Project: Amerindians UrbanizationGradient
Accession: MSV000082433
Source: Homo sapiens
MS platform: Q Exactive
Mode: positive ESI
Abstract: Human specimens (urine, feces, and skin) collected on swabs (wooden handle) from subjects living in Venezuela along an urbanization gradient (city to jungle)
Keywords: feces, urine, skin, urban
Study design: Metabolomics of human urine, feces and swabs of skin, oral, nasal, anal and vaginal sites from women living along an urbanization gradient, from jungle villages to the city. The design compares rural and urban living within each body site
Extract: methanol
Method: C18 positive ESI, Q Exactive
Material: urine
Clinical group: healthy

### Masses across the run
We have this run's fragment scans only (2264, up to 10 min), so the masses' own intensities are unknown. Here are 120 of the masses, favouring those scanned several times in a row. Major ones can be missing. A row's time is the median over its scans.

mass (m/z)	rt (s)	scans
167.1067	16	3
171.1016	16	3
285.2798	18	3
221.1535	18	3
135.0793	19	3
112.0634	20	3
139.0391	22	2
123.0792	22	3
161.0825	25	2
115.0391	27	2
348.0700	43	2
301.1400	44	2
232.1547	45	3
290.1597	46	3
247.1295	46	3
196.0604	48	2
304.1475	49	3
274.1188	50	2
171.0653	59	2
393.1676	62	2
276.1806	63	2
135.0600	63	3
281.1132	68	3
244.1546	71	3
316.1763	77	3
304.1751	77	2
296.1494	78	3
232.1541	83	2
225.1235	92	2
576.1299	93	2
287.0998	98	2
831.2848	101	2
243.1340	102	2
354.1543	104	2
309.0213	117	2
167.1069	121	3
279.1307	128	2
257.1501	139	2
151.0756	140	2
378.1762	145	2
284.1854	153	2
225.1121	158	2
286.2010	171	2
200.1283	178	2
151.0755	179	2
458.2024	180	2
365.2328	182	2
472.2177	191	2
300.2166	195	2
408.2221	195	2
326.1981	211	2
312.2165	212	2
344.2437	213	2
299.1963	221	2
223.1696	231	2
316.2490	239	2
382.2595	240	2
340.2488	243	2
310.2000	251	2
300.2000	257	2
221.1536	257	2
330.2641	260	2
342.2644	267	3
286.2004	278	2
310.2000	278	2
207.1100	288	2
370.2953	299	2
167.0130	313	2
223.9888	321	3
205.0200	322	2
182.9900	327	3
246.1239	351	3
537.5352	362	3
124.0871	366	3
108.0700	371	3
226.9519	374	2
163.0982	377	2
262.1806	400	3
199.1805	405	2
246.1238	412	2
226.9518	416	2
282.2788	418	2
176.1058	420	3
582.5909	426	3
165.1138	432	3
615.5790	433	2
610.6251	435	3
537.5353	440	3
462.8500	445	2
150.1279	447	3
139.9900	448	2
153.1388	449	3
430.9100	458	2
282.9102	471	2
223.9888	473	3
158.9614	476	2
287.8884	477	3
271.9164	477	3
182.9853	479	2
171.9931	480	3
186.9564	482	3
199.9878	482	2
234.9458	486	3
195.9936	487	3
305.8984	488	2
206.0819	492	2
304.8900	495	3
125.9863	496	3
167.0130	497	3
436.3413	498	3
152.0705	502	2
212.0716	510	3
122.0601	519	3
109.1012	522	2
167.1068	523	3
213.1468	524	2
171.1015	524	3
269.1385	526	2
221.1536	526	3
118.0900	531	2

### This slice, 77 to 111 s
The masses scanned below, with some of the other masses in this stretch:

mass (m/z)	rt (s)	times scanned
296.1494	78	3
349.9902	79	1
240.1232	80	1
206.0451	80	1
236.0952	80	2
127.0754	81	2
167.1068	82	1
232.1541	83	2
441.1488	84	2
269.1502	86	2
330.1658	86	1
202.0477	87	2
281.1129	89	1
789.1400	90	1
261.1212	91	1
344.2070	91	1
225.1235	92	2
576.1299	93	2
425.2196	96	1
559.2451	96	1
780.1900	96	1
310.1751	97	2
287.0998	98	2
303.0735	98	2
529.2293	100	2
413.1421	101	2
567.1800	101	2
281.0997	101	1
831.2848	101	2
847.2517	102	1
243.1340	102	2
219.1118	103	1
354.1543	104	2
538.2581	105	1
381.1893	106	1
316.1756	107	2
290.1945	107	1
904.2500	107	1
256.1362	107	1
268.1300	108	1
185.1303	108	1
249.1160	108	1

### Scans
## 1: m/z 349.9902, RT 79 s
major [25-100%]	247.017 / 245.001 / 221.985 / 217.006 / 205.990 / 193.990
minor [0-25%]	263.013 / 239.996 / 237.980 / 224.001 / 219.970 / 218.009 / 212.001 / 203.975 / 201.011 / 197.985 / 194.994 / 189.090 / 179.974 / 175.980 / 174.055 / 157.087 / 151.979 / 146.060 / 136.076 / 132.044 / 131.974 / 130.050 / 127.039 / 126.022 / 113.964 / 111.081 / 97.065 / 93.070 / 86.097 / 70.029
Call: Ranked ion formulas (unconfirmed): C13H8N3O5S2+, score 0.56. If right, neutral C13H7N3O5S2, [M+H]+. If C13H8N3O5S2+: assigned product ions: 263.013 C11H7N2O4S+, 247.017 C11H7N2O3S+, 239.996 C9H6NO5S+, 224.001 C9H6NO4S+, 197.985 C7H4NO4S+, 174.055 C10H8NO2+, 131.974 C3H2NO3S+, 113.964 C3NO2S+.

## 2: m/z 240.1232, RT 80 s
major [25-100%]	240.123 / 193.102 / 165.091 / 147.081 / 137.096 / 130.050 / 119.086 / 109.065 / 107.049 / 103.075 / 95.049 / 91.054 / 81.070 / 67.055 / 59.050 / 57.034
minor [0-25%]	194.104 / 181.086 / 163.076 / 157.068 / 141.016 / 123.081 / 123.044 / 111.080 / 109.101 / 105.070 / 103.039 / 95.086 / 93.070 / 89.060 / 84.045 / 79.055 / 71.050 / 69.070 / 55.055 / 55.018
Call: Ion C12H18NO4+, likely [M+H]+ of C12H17NO4; structure open. Estimated probability 0.80.
Peak assignments:
  m/z 55.018 C3H3O+ (C9H15NO3 lost)
  m/z 55.055 C4H7+ (C8H11NO4 lost)
  m/z 57.034 C3H5O+ (C9H13NO3 lost)
  m/z 59.050 C3H7O+ (C9H11NO3 lost)
  m/z 67.055 C5H7+ (C7H11NO4 lost)
  m/z 69.070 C5H9+ (C7H9NO4 lost)
  m/z 71.050 C4H7O+ (C8H11NO3 lost)
  m/z 79.055 C6H7+ (C6H11NO4 lost)
  m/z 81.070 C6H9+ (C6H9NO4 lost)
  m/z 84.045 C4H6NO+ (C8H12O3 lost)
  m/z 89.060 C4H9O2+ (C8H9NO2 lost)
  m/z 91.054 C7H7+ (C5H11NO4 lost)
  m/z 93.070 C7H9+ (C5H9NO4 lost)
  m/z 95.049 C6H7O+ (C6H11NO3 lost)
  m/z 95.086 C7H11+ (C5H7NO4 lost)
  m/z 103.039 C4H7O3+ (C8H11NO lost)
  m/z 103.075 C5H11O2+ (C7H7NO2 lost)
  m/z 105.070 C8H9+ (C4H9NO4 lost)
  m/z 107.049 C7H7O+ (C5H11NO3 lost)
  m/z 109.065 C7H9O+ (C5H9NO3 lost)
  m/z 109.101 C8H13+ (C4H5NO4 lost)
  m/z 111.080 C7H11O+ (C5H7NO3 lost)
  m/z 119.086 C9H11+ (C3H7NO4 lost)
  m/z 123.044 C7H7O2+ (C5H11NO2 lost)
  m/z 123.081 C8H11O+ (C4H7NO3 lost)
  m/z 130.050 C5H8NO3+ (C7H10O lost)
  m/z 137.096 C9H13O+ (C3H5NO3 lost)
  m/z 147.081 C10H11O+ (C2H7NO3 lost)
  m/z 163.076 C10H11O2+ (C2H7NO2 lost)
  m/z 165.091 C10H13O2+ (C2H5NO2 lost)
  m/z 181.086 C10H13O3+ (C2H5NO lost)
  m/z 240.123 precursor

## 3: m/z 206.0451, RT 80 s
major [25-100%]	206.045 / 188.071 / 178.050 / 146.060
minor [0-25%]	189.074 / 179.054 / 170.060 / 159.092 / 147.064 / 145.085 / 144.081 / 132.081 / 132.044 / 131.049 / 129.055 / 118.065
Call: Likely xanthurenic acid, O=C(O)c1cc(O)c2cccc(O)c2n1 (C10H7NO4, [M+H]+). Estimated probability 0.75.
Chance of each structure for C10H7NO4 [M+H]+:
  xanthurenic acid, O=C(O)c1cc(O)c2cccc(O)c2n1 75%
  something else 25%
Peak assignments:
  m/z 118.065 C8H8N+ (C2O4 lost)
  m/z 178.050 C9H8NO3+ (CO lost)
  m/z 206.045 precursor

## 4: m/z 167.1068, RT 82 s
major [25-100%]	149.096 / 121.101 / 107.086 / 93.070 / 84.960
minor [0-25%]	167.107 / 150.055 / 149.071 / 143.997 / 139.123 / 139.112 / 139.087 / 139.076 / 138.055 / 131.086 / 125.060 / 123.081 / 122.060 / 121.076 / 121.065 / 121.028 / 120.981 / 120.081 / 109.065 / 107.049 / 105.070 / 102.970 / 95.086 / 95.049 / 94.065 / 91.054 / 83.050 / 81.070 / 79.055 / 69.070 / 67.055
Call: Precursor loses H2O to 149.096, CH2O2 to 121.101, C2H6O to 121.065, C2H4O2 to 107.086. Fragments with one fitting formula: 149.096 C10H13O+, 123.081 C8H11O+, 122.060 C7H8NO+, 121.101 C9H13+, 121.076 C7H9N2+, 120.081 C8H10N+, 107.086 C8H11+, 105.070 C8H9+, 93.070 C7H9+, 91.054 C7H7+, 81.070 C6H9+, 79.055 C6H7+, 67.055 C5H7+.

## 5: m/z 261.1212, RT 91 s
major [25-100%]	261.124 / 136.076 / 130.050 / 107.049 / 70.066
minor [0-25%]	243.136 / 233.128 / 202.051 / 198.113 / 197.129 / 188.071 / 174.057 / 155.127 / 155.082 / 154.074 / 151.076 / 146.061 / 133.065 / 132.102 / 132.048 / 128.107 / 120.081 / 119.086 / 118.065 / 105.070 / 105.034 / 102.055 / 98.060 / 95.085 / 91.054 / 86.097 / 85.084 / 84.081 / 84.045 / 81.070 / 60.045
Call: Tentatively cyclo(tyrosyl-prolyl), O=C1NC(Cc2ccc(O)cc2)C(=O)N2CCCC12 or a related isomer (C14H16N2O3, [M+H]+). Estimated probability 0.57.
Chance of each structure for C14H16N2O3 [M+H]+:
  cyclo(tyrosyl-prolyl), O=C1NC(Cc2ccc(O)cc2)C(=O)N2CCCC12 16%
  something else 84%
Peak assignments:
  m/z 60.045 C2H6NO+
  m/z 70.066 C4H8N+ (C10H9NO3 lost)
  m/z 81.070 C6H9+ (C8H8N2O3 lost)
  m/z 84.045 C4H6NO+ (C10H11NO2 lost)
  m/z 84.081 C5H10N+ (C9H7NO3 lost)
  m/z 86.097 C5H12N+ (C9H5NO3 lost)
  m/z 91.054 C7H7+ (C7H10N2O3 lost)
  m/z 95.085 C7H11+ (C7H6N2O3 lost)
  m/z 98.060 C5H8NO+ (C9H9NO2 lost)
  m/z 102.055 C4H8NO2+ (C10H9NO lost)
  m/z 105.034 C7H5O+ (C7H12N2O2 lost)
  m/z 105.070 C8H9+ (C6H8N2O3 lost)
  m/z 107.049 C7H7O+ (C7H10N2O2 lost)
  m/z 118.065 C8H8N+ (C6H9NO3 lost)
  m/z 119.086 C9H11+ (C5H6N2O3 lost)
  m/z 120.081 C8H10N+ (C6H7NO3 lost)
  m/z 130.050 C5H8NO3+ (C9H9N lost)
  m/z 133.065 C9H9O+ (C5H8N2O2 lost)
  m/z 136.076 C8H10NO+ (C6H7NO2 lost)
  m/z 146.061 C9H8NO+ (C5H9NO2 lost)
  m/z 151.076 C9H11O2+ (C5H6N2O lost)
  m/z 155.082 C7H11N2O2+ (C7H6O lost)
  m/z 188.071 C11H10NO2+ (C3H7NO lost)
  m/z 202.051 C11H8NO3+ (C3H9N lost)
  m/z 233.128 C13H17N2O2+ (CO lost)
  m/z 261.124 precursor

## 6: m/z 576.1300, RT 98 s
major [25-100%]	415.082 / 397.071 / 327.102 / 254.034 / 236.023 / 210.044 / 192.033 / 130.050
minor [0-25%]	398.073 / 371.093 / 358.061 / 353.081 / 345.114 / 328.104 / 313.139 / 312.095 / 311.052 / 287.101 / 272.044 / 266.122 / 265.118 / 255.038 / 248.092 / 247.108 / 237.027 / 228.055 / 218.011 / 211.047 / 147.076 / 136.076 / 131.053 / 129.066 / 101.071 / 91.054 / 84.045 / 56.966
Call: Fragments with one fitting formula: 147.076 C5H11N2O3+, 130.050 C5H8NO3+, 129.066 C5H9N2O2+, 84.045 C4H6NO+.

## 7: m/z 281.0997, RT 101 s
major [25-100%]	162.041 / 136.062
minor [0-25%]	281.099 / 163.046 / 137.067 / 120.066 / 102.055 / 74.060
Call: [M+H]+ of C10H12N6O4; best candidate, uncertain: 3-hydroxy-2-(7H-purin-6-ylcarbamoylamino)butanoic acid, CC(O)C(NC(=O)Nc1ncnc2nc[nH]c12)C(=O)O. Estimated probability 0.66.
Chance of each structure for C10H12N6O4 [M+H]+:
  3-hydroxy-2-(7H-purin-6-ylcarbamoylamino)butanoic acid, CC(O)C(NC(=O)Nc1ncnc2nc[nH]c12)C(=O)O 66%
  something else 34%
Peak assignments:
  m/z 120.066 C4H10NO3+ (C6H3N5O lost)
  m/z 136.062 C5H6N5+ (C5H7NO4 lost)
  m/z 162.041 C6H4N5O+ (C4H9NO3 lost)
  m/z 281.099 precursor

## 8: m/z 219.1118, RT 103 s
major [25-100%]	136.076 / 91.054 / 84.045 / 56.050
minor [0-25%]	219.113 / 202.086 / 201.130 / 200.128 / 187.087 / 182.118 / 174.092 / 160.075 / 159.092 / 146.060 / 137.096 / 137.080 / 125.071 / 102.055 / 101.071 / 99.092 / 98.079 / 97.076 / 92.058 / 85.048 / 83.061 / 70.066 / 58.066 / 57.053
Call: Ion C12H15N2O2+, likely [M+H]+ of C12H14N2O2; structure open. Estimated probability 0.84.
Peak assignments:
  m/z 56.050 C3H6N+ (C9H9NO2 lost)
  m/z 83.061 C4H7N2+ (C8H8O2 lost)
  m/z 84.045 C4H6NO+ (C8H9NO lost)
  m/z 91.054 C7H7+ (C5H8N2O2 lost)
  m/z 97.076 C5H9N2+ (C7H6O2 lost)
  m/z 99.092 C5H11N2+ (C7H4O2 lost)
  m/z 101.071 C4H9N2O+ (C8H6O lost)
  m/z 102.055 C4H8NO2+ (C8H7N lost)
  m/z 125.071 C6H9N2O+ (C6H6O lost)
  m/z 136.076 C8H10NO+ (C4H5NO lost)
  m/z 219.113 precursor

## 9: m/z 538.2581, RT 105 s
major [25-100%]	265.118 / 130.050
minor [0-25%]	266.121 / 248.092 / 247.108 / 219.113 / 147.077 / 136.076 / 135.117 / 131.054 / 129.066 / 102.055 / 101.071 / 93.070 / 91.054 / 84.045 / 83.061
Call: Ranked ion formulas (unconfirmed): C26H40N3O7S+, score 0.10. Fragments with one fitting formula: 147.077 C5H11N2O3+, 130.050 C5H8NO3+, 129.066 C5H9N2O2+, 91.054 C7H7+, 84.045 C4H6NO+.

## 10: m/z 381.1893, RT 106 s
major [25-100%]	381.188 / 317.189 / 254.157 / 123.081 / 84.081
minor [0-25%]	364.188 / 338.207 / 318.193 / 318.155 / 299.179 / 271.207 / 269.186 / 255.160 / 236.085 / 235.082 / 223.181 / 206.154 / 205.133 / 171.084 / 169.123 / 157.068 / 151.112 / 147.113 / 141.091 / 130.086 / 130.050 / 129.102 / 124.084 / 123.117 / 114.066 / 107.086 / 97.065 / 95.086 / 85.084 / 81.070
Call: Fragments with one fitting formula: 147.113 C6H15N2O2+, 95.086 C7H11+, 84.081 C5H10N+.

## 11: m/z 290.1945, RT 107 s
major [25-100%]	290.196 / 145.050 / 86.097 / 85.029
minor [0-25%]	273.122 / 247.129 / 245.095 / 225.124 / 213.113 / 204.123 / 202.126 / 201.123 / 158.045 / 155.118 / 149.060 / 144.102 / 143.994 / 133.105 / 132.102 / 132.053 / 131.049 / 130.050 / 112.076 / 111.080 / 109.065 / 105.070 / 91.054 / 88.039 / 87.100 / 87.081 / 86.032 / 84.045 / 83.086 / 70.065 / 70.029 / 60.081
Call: A weak lead: CAR 7:0;O, C14H27NO5, [M+H]+. Estimated probability 0.63.
Peak assignments:
  m/z 60.081 C3H10N+
  m/z 70.029 C3H4NO+
  m/z 85.029 C4H5O2+
  m/z 86.097 C5H12N+
  m/z 87.081 C5H11O+
  m/z 88.039 C3H6NO2+
  m/z 130.050 C5H8NO3+ (C9H20O2 lost)
  m/z 131.049 C9H7O+
  m/z 132.102 C6H14NO2+ (C8H14O3 lost)
  m/z 144.102 C7H14NO2+ (C7H14O3 lost)
  m/z 145.050 C6H9O4+ (C8H19NO lost)
  m/z 158.045 C6H8NO4+
  m/z 290.196 precursor

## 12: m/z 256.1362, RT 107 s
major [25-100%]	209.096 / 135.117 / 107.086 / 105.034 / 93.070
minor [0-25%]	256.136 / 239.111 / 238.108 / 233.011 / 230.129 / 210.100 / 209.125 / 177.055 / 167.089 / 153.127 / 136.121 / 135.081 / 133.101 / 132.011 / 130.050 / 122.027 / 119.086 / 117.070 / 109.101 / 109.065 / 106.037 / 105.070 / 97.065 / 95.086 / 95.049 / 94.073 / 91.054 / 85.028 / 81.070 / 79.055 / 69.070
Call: Ion formula probably C13H22NO2S+. Estimated probability 0.78.
Peak assignments:
  m/z 79.055 C6H7+ (C7H15NO2S lost)
  m/z 81.070 C6H9+ (C7H13NO2S lost)
  m/z 91.054 C7H7+ (C6H15NO2S lost)
  m/z 93.070 C7H9+ (C6H13NO2S lost)
  m/z 95.086 C7H11+ (C6H11NO2S lost)
  m/z 105.034 C7H5O+
  m/z 105.070 C8H9+ (C5H13NO2S lost)
  m/z 107.086 C8H11+ (C5H11NO2S lost)
  m/z 109.065 C7H9O+ (C6H13NOS lost)
  m/z 109.101 C8H13+ (C5H9NO2S lost)
  m/z 117.070 C9H9+
  m/z 122.027 C3H8NO2S+ (C10H14 lost)
  m/z 133.101 C10H13+ (C3H9NO2S lost)
  m/z 135.117 C10H15+ (C3H7NO2S lost)
  m/z 167.089 C10H15S+ (C3H7NO2 lost)
  m/z 256.136 precursor

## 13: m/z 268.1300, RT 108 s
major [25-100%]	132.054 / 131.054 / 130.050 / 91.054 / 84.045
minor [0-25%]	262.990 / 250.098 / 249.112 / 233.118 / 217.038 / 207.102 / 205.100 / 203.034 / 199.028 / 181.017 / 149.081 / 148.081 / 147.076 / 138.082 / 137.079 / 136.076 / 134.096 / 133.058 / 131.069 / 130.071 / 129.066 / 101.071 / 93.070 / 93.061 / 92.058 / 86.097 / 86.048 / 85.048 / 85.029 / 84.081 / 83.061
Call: Fragments with one fitting formula: 147.076 C5H11N2O3+, 130.050 C5H8NO3+, 129.066 C5H9N2O2+, 91.054 C7H7+, 85.029 C4H5O2+, 84.045 C4H6NO+, 83.061 C4H7N2+.

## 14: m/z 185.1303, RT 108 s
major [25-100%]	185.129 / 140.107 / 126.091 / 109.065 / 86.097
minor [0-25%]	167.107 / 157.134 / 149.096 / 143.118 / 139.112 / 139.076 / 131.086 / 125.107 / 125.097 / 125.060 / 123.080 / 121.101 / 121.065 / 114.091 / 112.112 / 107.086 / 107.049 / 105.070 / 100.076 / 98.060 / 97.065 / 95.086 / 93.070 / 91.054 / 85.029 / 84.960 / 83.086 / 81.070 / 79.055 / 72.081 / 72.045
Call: Ion C9H17N2O2+, likely [M+H]+ of C9H16N2O2; structure open. Estimated probability 0.86.
Peak assignments:
  m/z 72.045 C3H6NO+ (C6H11NO lost)
  m/z 72.081 C4H10N+ (C5H7NO2 lost)
  m/z 79.055 C6H7+ (C3H10N2O2 lost)
  m/z 81.070 C6H9+ (C3H8N2O2 lost)
  m/z 83.086 C6H11+ (C3H6N2O2 lost)
  m/z 85.029 C4H5O2+ (C5H12N2 lost)
  m/z 86.097 C5H12N+ (C4H5NO2 lost)
  m/z 93.070 C7H9+ (C2H8N2O2 lost)
  m/z 98.060 C5H8NO+ (C4H9NO lost)
  m/z 100.076 C5H10NO+ (C4H7NO lost)
  m/z 105.070 C8H9+
  m/z 107.086 C8H11+ (CH6N2O2 lost)
  m/z 109.065 C7H9O+ (C2H8N2O lost)
  m/z 112.112 C7H14N+ (C2H3NO2 lost)
  m/z 114.091 C6H12NO+ (C3H5NO lost)
  m/z 121.065 C8H9O+
  m/z 123.080 C8H11O+ (CH6N2O lost)
  m/z 125.060 C7H9O2+ (C2H8N2 lost)
  m/z 125.107 C7H13N2+ (C2H4O2 lost)
  m/z 126.091 C7H12NO+ (C2H5NO lost)
  m/z 140.107 C8H14NO+ (CH3NO lost)
  m/z 143.118 C7H15N2O+ (C2H2O lost)
  m/z 157.134 C8H17N2O+ (CO lost)
  m/z 185.129 precursor

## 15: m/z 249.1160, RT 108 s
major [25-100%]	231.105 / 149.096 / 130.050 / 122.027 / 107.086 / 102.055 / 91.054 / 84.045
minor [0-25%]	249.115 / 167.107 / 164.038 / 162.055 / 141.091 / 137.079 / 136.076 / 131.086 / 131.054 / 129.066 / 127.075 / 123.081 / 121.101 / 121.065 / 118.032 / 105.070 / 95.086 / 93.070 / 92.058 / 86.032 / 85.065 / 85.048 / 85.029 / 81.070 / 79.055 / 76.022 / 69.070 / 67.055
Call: Precursor loses H2O to 231.105. Fragments with one fitting formula: 131.086 C10H11+, 121.101 C9H13+, 107.086 C8H11+, 105.070 C8H9+, 95.086 C7H11+, 93.070 C7H9+, 91.054 C7H7+, 85.065 C5H9O+, 85.029 C4H5O2+, 81.070 C6H9+, 79.055 C6H7+.

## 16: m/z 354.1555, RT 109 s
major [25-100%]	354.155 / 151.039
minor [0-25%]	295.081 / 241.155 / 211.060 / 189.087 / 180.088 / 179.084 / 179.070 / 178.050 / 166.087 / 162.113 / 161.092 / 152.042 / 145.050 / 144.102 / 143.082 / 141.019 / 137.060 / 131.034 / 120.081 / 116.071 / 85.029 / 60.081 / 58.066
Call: Ion C17H24NO7+, likely [M+H]+ of C17H23NO7; structure open. Estimated probability 0.82.
Chance of each structure for C17H23NO7 [M+H]+:
  COc1cc(C(=O)CC(=O)OC(CC(=O)[O-])C[N+](C)(C)C)ccc1O (in silico) 19%
  something else 81%
Peak assignments:
  m/z 60.081 C3H10N+
  m/z 85.029 C4H5O2+
  m/z 144.102 C7H14NO2+
  m/z 151.039 C8H7O3+
  m/z 178.050 C9H8NO3+ (C8H16O4 lost)
  m/z 354.155 precursor

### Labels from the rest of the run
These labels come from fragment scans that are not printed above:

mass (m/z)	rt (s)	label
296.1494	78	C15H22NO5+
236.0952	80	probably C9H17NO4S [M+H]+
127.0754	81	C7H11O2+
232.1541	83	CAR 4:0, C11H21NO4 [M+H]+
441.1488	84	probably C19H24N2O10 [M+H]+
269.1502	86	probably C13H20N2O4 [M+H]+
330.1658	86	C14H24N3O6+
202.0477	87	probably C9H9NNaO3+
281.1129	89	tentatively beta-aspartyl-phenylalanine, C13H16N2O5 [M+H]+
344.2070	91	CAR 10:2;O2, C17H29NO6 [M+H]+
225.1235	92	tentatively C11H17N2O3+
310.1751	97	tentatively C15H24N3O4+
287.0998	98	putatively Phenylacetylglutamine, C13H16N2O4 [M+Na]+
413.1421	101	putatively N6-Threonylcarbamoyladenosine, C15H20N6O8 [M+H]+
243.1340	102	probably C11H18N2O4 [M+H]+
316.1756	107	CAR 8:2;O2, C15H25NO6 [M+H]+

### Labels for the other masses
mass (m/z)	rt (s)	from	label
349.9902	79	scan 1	unknown
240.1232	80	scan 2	probably C12H17NO4 [M+H]+
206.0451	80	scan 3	likely xanthurenic acid, C10H7NO4 [M+H]+
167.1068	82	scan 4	unknown
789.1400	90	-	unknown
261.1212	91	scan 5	tentatively cyclo(tyrosyl-prolyl) or an isomer, C14H16N2O3 [M+H]+
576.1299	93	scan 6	unknown
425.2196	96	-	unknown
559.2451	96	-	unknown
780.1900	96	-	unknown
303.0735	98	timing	probably [M+K]+ of the molecule that gives 287.0998 (putatively Phenylacetylglutamine)
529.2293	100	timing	probably [2M+H]+ of the molecule that gives 287.0998 (putatively Phenylacetylglutamine)
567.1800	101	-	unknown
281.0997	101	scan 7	tentatively 3-hydroxy-2-(7H-purin-6-ylcarbamoylamino)butanoic acid, C10H12N6O4 [M+H]+
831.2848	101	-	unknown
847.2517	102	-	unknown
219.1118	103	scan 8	probably C12H14N2O2 [M+H]+
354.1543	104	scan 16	probably C17H23NO7 [M+H]+
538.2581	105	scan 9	unknown
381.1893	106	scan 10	unknown
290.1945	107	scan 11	tentatively CAR 7:0;O, C14H27NO5 [M+H]+
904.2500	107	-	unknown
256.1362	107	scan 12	tentatively C13H22NO2S+
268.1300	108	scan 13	unknown
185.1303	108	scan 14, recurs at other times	probably C9H16N2O2 [M+H]+ (perhaps background, or a peak's tail)
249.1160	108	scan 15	unknown

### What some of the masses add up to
- At 98 s, 3 masses probably come from one molecule, putatively Phenylacetylglutamine (C13H16N2O4): 287.0998 [M+Na]+, 303.0735 [M+K]+ and 529.2293 [2M+H]+.